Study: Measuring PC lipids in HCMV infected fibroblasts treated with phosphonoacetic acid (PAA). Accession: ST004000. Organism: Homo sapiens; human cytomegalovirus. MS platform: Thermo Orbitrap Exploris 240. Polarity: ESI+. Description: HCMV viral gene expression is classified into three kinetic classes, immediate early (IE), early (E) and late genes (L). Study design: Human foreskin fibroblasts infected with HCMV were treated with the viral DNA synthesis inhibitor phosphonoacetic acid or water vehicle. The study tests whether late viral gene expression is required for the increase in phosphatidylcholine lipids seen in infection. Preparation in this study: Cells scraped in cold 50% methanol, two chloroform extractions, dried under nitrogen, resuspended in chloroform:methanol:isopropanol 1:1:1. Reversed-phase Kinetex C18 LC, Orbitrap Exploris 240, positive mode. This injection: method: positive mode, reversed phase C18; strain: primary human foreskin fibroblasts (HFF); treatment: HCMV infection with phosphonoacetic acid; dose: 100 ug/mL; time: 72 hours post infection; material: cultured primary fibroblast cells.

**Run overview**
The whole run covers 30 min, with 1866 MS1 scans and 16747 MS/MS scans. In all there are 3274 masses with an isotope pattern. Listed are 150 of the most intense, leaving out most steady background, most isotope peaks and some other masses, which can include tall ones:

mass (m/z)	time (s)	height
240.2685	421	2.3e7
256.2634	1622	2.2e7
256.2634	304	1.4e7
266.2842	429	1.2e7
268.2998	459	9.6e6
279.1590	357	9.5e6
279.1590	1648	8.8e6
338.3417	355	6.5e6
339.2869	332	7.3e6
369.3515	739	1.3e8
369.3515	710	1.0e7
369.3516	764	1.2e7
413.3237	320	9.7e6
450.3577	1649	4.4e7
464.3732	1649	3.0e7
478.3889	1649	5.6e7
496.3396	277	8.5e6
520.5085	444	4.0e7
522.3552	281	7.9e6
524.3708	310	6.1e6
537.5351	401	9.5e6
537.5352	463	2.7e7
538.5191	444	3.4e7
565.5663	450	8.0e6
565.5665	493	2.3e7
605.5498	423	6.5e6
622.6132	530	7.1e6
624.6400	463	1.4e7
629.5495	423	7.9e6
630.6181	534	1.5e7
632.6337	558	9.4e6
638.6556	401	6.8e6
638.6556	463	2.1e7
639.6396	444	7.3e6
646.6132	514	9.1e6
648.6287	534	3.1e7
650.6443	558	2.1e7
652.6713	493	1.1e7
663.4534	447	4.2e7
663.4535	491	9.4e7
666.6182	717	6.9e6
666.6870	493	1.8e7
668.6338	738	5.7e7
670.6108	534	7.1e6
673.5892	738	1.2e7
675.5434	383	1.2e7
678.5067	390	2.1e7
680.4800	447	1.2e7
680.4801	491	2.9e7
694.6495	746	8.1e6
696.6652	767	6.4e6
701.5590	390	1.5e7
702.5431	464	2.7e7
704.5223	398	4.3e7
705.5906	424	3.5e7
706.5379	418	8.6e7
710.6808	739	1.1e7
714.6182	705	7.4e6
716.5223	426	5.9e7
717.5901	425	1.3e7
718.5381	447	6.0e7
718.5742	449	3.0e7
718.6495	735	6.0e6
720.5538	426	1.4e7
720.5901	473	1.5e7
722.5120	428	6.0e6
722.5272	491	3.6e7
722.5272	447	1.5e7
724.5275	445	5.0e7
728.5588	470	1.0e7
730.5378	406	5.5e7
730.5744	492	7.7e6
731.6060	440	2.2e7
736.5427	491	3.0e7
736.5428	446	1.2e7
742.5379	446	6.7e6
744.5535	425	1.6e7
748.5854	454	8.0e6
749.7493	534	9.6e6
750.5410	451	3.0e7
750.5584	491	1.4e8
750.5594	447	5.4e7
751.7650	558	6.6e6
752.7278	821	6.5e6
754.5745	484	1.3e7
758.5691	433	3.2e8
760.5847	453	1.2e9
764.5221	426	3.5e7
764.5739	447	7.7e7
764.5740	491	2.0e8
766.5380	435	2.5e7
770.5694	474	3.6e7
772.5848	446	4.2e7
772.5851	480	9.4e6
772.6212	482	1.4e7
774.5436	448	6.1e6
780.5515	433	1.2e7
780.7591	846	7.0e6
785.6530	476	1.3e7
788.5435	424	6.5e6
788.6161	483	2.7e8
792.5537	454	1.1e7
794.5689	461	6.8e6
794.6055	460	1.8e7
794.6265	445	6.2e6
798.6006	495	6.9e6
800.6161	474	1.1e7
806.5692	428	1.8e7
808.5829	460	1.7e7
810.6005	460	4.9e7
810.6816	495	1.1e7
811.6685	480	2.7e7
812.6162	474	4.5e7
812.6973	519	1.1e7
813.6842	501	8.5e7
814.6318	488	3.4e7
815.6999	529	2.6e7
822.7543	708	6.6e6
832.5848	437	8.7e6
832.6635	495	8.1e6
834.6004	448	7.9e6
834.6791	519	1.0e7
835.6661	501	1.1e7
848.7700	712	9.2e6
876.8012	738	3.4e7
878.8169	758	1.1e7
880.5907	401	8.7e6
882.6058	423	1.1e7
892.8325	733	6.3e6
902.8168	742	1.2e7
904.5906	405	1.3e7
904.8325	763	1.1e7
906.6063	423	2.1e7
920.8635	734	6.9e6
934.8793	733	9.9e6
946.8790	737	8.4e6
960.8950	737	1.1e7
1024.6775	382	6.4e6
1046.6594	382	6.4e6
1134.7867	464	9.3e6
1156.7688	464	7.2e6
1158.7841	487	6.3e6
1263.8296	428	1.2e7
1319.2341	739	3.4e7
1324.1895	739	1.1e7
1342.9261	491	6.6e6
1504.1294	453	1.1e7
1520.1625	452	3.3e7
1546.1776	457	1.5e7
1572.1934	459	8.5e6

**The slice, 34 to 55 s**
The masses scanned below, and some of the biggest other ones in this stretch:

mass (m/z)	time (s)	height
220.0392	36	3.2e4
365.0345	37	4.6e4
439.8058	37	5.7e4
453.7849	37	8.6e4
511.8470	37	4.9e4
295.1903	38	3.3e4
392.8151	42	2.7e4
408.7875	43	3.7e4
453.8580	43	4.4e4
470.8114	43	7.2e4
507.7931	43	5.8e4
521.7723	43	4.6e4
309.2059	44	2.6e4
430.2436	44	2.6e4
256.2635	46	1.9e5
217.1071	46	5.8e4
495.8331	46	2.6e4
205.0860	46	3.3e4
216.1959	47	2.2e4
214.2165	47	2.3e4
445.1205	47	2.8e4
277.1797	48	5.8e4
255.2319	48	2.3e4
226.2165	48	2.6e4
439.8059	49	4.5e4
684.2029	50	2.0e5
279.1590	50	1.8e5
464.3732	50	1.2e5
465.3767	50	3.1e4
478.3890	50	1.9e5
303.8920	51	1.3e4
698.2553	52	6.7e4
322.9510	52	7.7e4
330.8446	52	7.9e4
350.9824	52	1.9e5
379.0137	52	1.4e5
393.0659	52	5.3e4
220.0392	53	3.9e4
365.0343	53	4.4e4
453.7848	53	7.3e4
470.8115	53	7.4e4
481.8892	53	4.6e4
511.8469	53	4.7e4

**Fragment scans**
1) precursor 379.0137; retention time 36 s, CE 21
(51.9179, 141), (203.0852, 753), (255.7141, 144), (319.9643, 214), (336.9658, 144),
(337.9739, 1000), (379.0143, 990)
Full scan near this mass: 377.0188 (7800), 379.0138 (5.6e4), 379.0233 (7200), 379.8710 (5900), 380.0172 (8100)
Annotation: Likely inorganic or metal-containing ion. (p = 0.80)

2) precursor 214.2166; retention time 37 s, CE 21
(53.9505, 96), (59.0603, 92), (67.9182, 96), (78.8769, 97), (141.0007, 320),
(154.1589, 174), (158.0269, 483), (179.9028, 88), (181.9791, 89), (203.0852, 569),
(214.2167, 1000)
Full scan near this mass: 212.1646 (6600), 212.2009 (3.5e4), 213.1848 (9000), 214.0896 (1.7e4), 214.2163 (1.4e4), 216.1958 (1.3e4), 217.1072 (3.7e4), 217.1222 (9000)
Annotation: Tentative composition C13H28NO+. This spectrum alone may not be enough to confirm it. The spectrum may be mixed.

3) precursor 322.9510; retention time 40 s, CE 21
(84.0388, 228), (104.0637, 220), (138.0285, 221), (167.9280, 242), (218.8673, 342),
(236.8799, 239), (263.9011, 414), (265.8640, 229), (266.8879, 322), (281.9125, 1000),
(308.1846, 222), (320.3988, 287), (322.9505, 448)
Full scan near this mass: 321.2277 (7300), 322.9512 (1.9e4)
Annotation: Likely inorganic or metal-containing ion. (p = 0.65)

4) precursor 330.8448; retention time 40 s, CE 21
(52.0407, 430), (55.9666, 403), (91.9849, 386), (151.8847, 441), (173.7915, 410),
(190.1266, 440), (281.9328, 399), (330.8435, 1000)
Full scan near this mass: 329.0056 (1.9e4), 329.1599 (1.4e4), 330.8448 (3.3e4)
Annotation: Likely inorganic or metal-containing ion. (p = 0.65)

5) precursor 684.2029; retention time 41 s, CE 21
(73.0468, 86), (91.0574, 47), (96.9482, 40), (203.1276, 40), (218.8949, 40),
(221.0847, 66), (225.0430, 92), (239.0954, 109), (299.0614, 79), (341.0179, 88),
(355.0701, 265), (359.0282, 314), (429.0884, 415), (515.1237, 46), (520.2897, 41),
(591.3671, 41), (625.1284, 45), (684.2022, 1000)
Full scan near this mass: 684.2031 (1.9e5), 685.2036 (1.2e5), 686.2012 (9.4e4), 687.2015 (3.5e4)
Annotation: Likely siloxane background ion. (p = 0.95)

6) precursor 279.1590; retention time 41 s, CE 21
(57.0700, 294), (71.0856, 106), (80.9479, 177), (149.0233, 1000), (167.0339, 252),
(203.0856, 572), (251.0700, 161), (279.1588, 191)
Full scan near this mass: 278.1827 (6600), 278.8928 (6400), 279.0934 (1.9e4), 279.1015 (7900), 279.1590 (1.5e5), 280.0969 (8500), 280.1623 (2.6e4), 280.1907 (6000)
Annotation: Tentatively MEHP, CCCCC(CC)COC(=O)c1ccccc1C(=O)O (C16H22O4, [M+H]+). (p = 0.63). Likely class: Benzene and substituted derivatives.
Assigned peaks:
- 57.0700 = C4H9+
- 71.0856 = C5H11+
- 149.0233 = C8H5O3+ loss of C8H18O
- 167.0339 = C8H7O4+ loss of C8H16
- 279.1588 = C16H23O4+ (precursor)
Structure candidates for C16H22O4 [M+H]+, most likely first:
- MEHP, CCCCC(CC)COC(=O)c1ccccc1C(=O)O: 0.63
- Octyl hydrogen phthalate, CCCCCCCCOC(=O)c1ccccc1C(=O)O: 0.04
- other: 0.33

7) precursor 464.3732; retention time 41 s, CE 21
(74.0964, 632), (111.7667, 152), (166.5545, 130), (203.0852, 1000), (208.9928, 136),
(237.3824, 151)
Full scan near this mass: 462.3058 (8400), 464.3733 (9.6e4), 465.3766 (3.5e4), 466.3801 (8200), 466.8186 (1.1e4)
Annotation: Tentative composition C28H50NO4+.

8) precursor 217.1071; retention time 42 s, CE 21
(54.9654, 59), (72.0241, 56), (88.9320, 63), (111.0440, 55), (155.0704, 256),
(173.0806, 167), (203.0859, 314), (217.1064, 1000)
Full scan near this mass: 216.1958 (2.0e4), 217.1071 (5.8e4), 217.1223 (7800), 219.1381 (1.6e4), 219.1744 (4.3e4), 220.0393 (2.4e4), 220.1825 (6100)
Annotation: Tentative composition C10H17O5+. This spectrum alone may not be enough to confirm it.

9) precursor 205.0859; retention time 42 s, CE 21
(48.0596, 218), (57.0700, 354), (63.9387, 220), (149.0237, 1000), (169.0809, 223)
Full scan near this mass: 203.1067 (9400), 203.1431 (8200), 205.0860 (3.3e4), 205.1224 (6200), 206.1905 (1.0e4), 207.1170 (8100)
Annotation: Ion formula C12H13O3+; adduct and structure open. (p = 0.97).
Assigned peaks:
- 57.0700 = C4H9+ loss of C8H4O3
- 149.0237 = C8H5O3+ loss of C4H8

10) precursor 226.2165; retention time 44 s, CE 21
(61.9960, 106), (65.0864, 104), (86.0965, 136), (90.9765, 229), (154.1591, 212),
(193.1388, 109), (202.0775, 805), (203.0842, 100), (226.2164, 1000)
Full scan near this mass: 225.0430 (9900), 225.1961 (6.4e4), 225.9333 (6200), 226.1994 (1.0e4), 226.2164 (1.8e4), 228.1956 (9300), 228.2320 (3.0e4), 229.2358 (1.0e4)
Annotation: Tentative composition C14H28NO+. This scan alone may not settle the call.

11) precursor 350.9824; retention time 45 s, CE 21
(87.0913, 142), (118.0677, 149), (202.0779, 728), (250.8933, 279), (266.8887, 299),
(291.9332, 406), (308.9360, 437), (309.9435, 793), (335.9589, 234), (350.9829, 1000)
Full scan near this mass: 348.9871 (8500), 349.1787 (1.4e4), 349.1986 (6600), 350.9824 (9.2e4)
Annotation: Likely inorganic or metal-containing ion. (p = 0.80)

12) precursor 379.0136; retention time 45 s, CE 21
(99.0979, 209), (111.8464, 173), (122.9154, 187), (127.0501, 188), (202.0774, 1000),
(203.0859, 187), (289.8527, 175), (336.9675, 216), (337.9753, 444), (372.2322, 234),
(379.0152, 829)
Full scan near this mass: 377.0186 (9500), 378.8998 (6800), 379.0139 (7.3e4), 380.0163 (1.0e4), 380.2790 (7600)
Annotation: Likely inorganic or metal-containing ion. This scan alone may not settle the call. (p = 0.78)

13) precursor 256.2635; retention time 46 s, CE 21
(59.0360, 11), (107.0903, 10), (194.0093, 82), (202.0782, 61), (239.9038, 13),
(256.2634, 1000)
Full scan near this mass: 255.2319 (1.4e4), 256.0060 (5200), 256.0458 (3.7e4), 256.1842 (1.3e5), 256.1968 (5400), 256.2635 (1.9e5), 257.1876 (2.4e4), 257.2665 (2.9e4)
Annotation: Tentative composition C16H34NO+.

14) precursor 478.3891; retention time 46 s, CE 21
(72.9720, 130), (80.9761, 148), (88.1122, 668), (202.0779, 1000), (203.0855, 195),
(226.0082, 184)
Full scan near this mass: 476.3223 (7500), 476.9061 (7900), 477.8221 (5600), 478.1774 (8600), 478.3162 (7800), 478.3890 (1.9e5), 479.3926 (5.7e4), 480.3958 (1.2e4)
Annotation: Tentative composition C29H52NO4+.

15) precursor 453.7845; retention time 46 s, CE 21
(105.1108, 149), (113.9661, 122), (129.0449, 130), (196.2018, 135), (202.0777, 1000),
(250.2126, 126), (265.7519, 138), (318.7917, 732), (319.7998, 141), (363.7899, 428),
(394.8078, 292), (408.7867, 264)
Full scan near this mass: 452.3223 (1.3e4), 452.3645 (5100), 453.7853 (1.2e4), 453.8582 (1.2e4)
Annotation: Likely inorganic or metal-containing ion. (p = 0.80)

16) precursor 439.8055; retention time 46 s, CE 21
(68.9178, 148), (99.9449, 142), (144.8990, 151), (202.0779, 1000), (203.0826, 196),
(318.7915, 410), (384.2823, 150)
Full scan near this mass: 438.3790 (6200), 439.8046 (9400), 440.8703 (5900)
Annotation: Likely inorganic or metal-containing ion. This scan alone may not settle the call. (p = 0.78)

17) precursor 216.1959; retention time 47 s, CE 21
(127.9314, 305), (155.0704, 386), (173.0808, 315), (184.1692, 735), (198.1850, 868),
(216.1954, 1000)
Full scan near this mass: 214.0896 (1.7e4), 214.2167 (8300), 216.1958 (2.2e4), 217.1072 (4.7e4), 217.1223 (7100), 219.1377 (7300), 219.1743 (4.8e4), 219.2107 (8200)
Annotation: C12H26NO2+; most likely C12H25NO2 as [M+H]+. No structure assigned. (p = 0.82).
Assigned peaks:
- 184.1692 = C11H22NO+ loss of CH4O
- 198.1850 = C12H24NO+ loss of H2O
- 216.1954 = C12H26NO2+ (precursor)

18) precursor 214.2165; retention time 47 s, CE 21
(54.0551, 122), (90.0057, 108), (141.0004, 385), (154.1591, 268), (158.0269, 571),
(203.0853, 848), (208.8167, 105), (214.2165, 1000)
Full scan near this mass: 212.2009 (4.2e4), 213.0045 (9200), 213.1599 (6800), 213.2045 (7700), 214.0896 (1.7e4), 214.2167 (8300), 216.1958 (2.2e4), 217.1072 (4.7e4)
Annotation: Tentative composition C13H28NO+. This spectrum alone may not be enough to confirm it. The spectrum may be mixed.

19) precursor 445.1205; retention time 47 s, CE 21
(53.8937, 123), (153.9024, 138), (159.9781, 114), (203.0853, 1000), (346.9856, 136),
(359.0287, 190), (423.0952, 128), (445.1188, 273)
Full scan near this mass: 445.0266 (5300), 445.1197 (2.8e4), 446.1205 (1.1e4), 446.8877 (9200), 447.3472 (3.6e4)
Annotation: Likely siloxane background ion. This scan alone may not settle the call. (p = 0.93)

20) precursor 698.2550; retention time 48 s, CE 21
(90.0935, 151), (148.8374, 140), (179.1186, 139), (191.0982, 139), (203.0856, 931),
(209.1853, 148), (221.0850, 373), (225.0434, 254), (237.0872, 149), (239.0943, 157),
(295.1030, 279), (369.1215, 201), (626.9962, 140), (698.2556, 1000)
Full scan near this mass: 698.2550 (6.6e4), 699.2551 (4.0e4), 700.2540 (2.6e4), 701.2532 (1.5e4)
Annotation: Likely siloxane background ion. This scan alone may not settle the call. (p = 0.93)

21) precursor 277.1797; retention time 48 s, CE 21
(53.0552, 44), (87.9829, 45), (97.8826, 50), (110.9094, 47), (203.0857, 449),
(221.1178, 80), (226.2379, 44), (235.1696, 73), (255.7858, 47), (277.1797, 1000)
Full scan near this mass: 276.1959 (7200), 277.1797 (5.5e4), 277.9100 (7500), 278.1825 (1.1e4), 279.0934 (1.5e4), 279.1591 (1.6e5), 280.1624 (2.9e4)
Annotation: Ion formula C17H25O3+; adduct and structure open. This scan alone may not settle the call.

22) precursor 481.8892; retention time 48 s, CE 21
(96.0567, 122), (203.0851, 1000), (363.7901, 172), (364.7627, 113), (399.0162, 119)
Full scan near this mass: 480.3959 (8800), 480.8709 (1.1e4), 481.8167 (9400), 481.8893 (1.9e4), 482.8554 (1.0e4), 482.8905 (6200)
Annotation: Likely inorganic or metal-containing ion. This scan alone may not settle the call. (p = 0.78)

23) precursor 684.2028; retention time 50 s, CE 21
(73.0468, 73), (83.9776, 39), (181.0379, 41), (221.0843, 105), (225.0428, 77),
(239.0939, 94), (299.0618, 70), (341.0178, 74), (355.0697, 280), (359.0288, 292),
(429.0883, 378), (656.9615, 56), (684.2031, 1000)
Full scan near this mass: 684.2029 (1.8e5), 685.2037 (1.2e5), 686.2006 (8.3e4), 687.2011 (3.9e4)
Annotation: Likely siloxane background ion. (p = 0.95)

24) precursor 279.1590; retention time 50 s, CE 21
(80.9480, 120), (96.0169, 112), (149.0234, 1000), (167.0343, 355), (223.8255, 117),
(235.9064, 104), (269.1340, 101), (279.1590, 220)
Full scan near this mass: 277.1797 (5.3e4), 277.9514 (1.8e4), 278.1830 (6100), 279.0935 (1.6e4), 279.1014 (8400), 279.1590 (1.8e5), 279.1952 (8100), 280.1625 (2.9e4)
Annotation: Ion formula C16H23O4+; adduct and structure open. (p = 0.97). Likely class: Benzene and substituted derivatives. This scan alone may not settle the call.
Assigned peaks:
- 149.0234 = C8H5O3+ loss of C8H18O
- 167.0343 = C8H7O4+ loss of C8H16
- 279.1590 = C16H23O4+ (precursor)
Structure candidates for C16H22O4 [M+H]+, most likely first:
- O=C1CCC2(CC1)OOC1(O2)C2CC3CC(C2)CC1C3: 0.07
- Diisobutyl phthalate, CC(C)COC(=O)c1ccccc1C(=O)OCC(C)C: 0.05
- other: 0.88

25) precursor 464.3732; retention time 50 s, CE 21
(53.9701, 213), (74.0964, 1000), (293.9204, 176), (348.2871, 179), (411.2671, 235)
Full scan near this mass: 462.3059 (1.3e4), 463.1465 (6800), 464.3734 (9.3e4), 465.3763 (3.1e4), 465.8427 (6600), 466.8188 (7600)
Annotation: Tentative composition C28H50NO4+. This scan alone may not settle the call. (p = 0.87).
Assigned peaks:
- 74.0964 = C4H12N+

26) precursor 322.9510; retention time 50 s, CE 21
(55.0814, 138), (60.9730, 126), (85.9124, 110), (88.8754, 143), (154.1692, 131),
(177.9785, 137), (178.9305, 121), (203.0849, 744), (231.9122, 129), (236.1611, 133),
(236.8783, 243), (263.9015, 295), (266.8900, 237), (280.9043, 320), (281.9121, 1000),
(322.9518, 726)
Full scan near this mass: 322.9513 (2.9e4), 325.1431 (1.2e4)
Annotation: Likely inorganic or metal-containing ion. (p = 0.80)

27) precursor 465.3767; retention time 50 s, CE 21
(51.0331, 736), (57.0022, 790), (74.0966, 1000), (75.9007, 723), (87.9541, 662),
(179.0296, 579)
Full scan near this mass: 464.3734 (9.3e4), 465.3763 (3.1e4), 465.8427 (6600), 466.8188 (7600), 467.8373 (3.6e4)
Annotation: Tentative composition C28H50NO4+. What was isolated is the M+1 isotope of that ion.

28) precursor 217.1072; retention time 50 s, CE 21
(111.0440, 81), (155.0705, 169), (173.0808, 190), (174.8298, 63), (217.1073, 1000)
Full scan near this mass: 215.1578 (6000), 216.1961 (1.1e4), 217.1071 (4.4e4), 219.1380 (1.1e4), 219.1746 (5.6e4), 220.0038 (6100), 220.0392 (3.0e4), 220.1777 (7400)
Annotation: Tentative composition C10H17O5+. This spectrum alone may not be enough to confirm it. (p = 0.76).
Assigned peaks:
- 111.0440 = C6H7O2+ loss of C4H10O3
- 155.0705 = C8H11O3+ loss of C2H6O2
- 173.0808 = C8H13O4+ loss of C2H4O
- 217.1073 = C10H17O5+ (precursor)
Structure candidates, most likely first:
- bis(2-hydroxyethyl) hexanedioate, O=C(CCCCC(=O)OCCO)OCCO as [M+H-H2O]+: 0.10
- Lactone G (AA-DEG), O=C1CCCCC(=O)OCCOCCO1 as [M+H]+: 0.10
- 6-[2-(2-hydroxyethoxy)ethoxy]-6-oxohexanoic acid, O=C(O)CCCCC(=O)OCCOCCO as [M+H-H2O]+: 0.07
- other: 0.73

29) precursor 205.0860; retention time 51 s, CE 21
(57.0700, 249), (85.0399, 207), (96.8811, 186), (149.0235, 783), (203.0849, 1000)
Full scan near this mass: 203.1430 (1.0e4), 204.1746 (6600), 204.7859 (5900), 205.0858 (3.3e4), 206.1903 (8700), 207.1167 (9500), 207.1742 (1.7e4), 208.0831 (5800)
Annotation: Tentative composition C12H13O3+.

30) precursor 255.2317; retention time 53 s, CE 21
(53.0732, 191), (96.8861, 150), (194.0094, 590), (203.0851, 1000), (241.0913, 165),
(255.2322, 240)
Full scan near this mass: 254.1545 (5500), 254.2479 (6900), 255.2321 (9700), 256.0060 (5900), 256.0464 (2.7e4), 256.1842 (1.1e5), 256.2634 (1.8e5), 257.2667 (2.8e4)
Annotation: Tentative composition C16H31O2+. Some main peaks are unassigned, so the spectrum may be mixed.

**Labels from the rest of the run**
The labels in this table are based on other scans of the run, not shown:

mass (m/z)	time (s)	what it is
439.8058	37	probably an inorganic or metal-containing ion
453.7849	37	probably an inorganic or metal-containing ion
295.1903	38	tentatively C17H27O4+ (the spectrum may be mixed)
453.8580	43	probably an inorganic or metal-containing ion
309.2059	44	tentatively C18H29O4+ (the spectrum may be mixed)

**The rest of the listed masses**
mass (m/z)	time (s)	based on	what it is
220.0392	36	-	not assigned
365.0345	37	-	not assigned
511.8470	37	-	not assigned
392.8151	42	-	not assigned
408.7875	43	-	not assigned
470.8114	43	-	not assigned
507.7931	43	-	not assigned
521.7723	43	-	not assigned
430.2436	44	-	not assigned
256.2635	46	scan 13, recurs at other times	tentatively C16H34NO+ (perhaps background, or a peak's tail)
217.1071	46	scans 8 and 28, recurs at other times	tentatively C10H17O5+ (perhaps background, or a peak's tail)
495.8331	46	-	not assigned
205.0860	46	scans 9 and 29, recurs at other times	C12H13O3+ (perhaps background, or a peak's tail)
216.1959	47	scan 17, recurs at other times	probably C12H25NO2 [M+H]+ (perhaps background, or a peak's tail)
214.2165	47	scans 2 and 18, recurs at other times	tentatively C13H28NO+ (the spectrum may be mixed) (perhaps background, or a peak's tail)
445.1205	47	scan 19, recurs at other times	probably a siloxane background ion (perhaps background, or a peak's tail)
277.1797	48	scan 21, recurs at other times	probably C17H25O3+ (perhaps background, or a peak's tail)
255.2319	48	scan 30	tentatively C16H31O2+ (the spectrum may be mixed)
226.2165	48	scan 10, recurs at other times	tentatively C14H28NO+ (perhaps background, or a peak's tail)
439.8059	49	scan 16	probably an inorganic or metal-containing ion
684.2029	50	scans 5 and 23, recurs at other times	probably a siloxane background ion (perhaps background, or a peak's tail)
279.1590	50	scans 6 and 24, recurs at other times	tentatively MEHP, C16H22O4 [M+H]+, usually a lab contaminant (perhaps background, or a peak's tail)
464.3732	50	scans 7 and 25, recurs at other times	tentatively C28H50NO4+ (perhaps background, or a peak's tail)
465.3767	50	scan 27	perhaps an isotope peak of C28H50NO4+
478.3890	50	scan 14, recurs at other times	tentatively C29H52NO4+ (perhaps background, or a peak's tail)
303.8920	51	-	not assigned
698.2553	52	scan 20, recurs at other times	probably a siloxane background ion (perhaps background, or a peak's tail)
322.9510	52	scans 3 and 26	probably an inorganic or metal-containing ion
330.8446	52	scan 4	probably an inorganic or metal-containing ion
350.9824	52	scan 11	probably an inorganic or metal-containing ion
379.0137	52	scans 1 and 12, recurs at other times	probably an inorganic or metal-containing ion (perhaps background, or a peak's tail)
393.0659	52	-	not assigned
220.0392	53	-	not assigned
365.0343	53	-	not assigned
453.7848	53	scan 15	probably an inorganic or metal-containing ion
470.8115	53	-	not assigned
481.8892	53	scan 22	probably an inorganic or metal-containing ion
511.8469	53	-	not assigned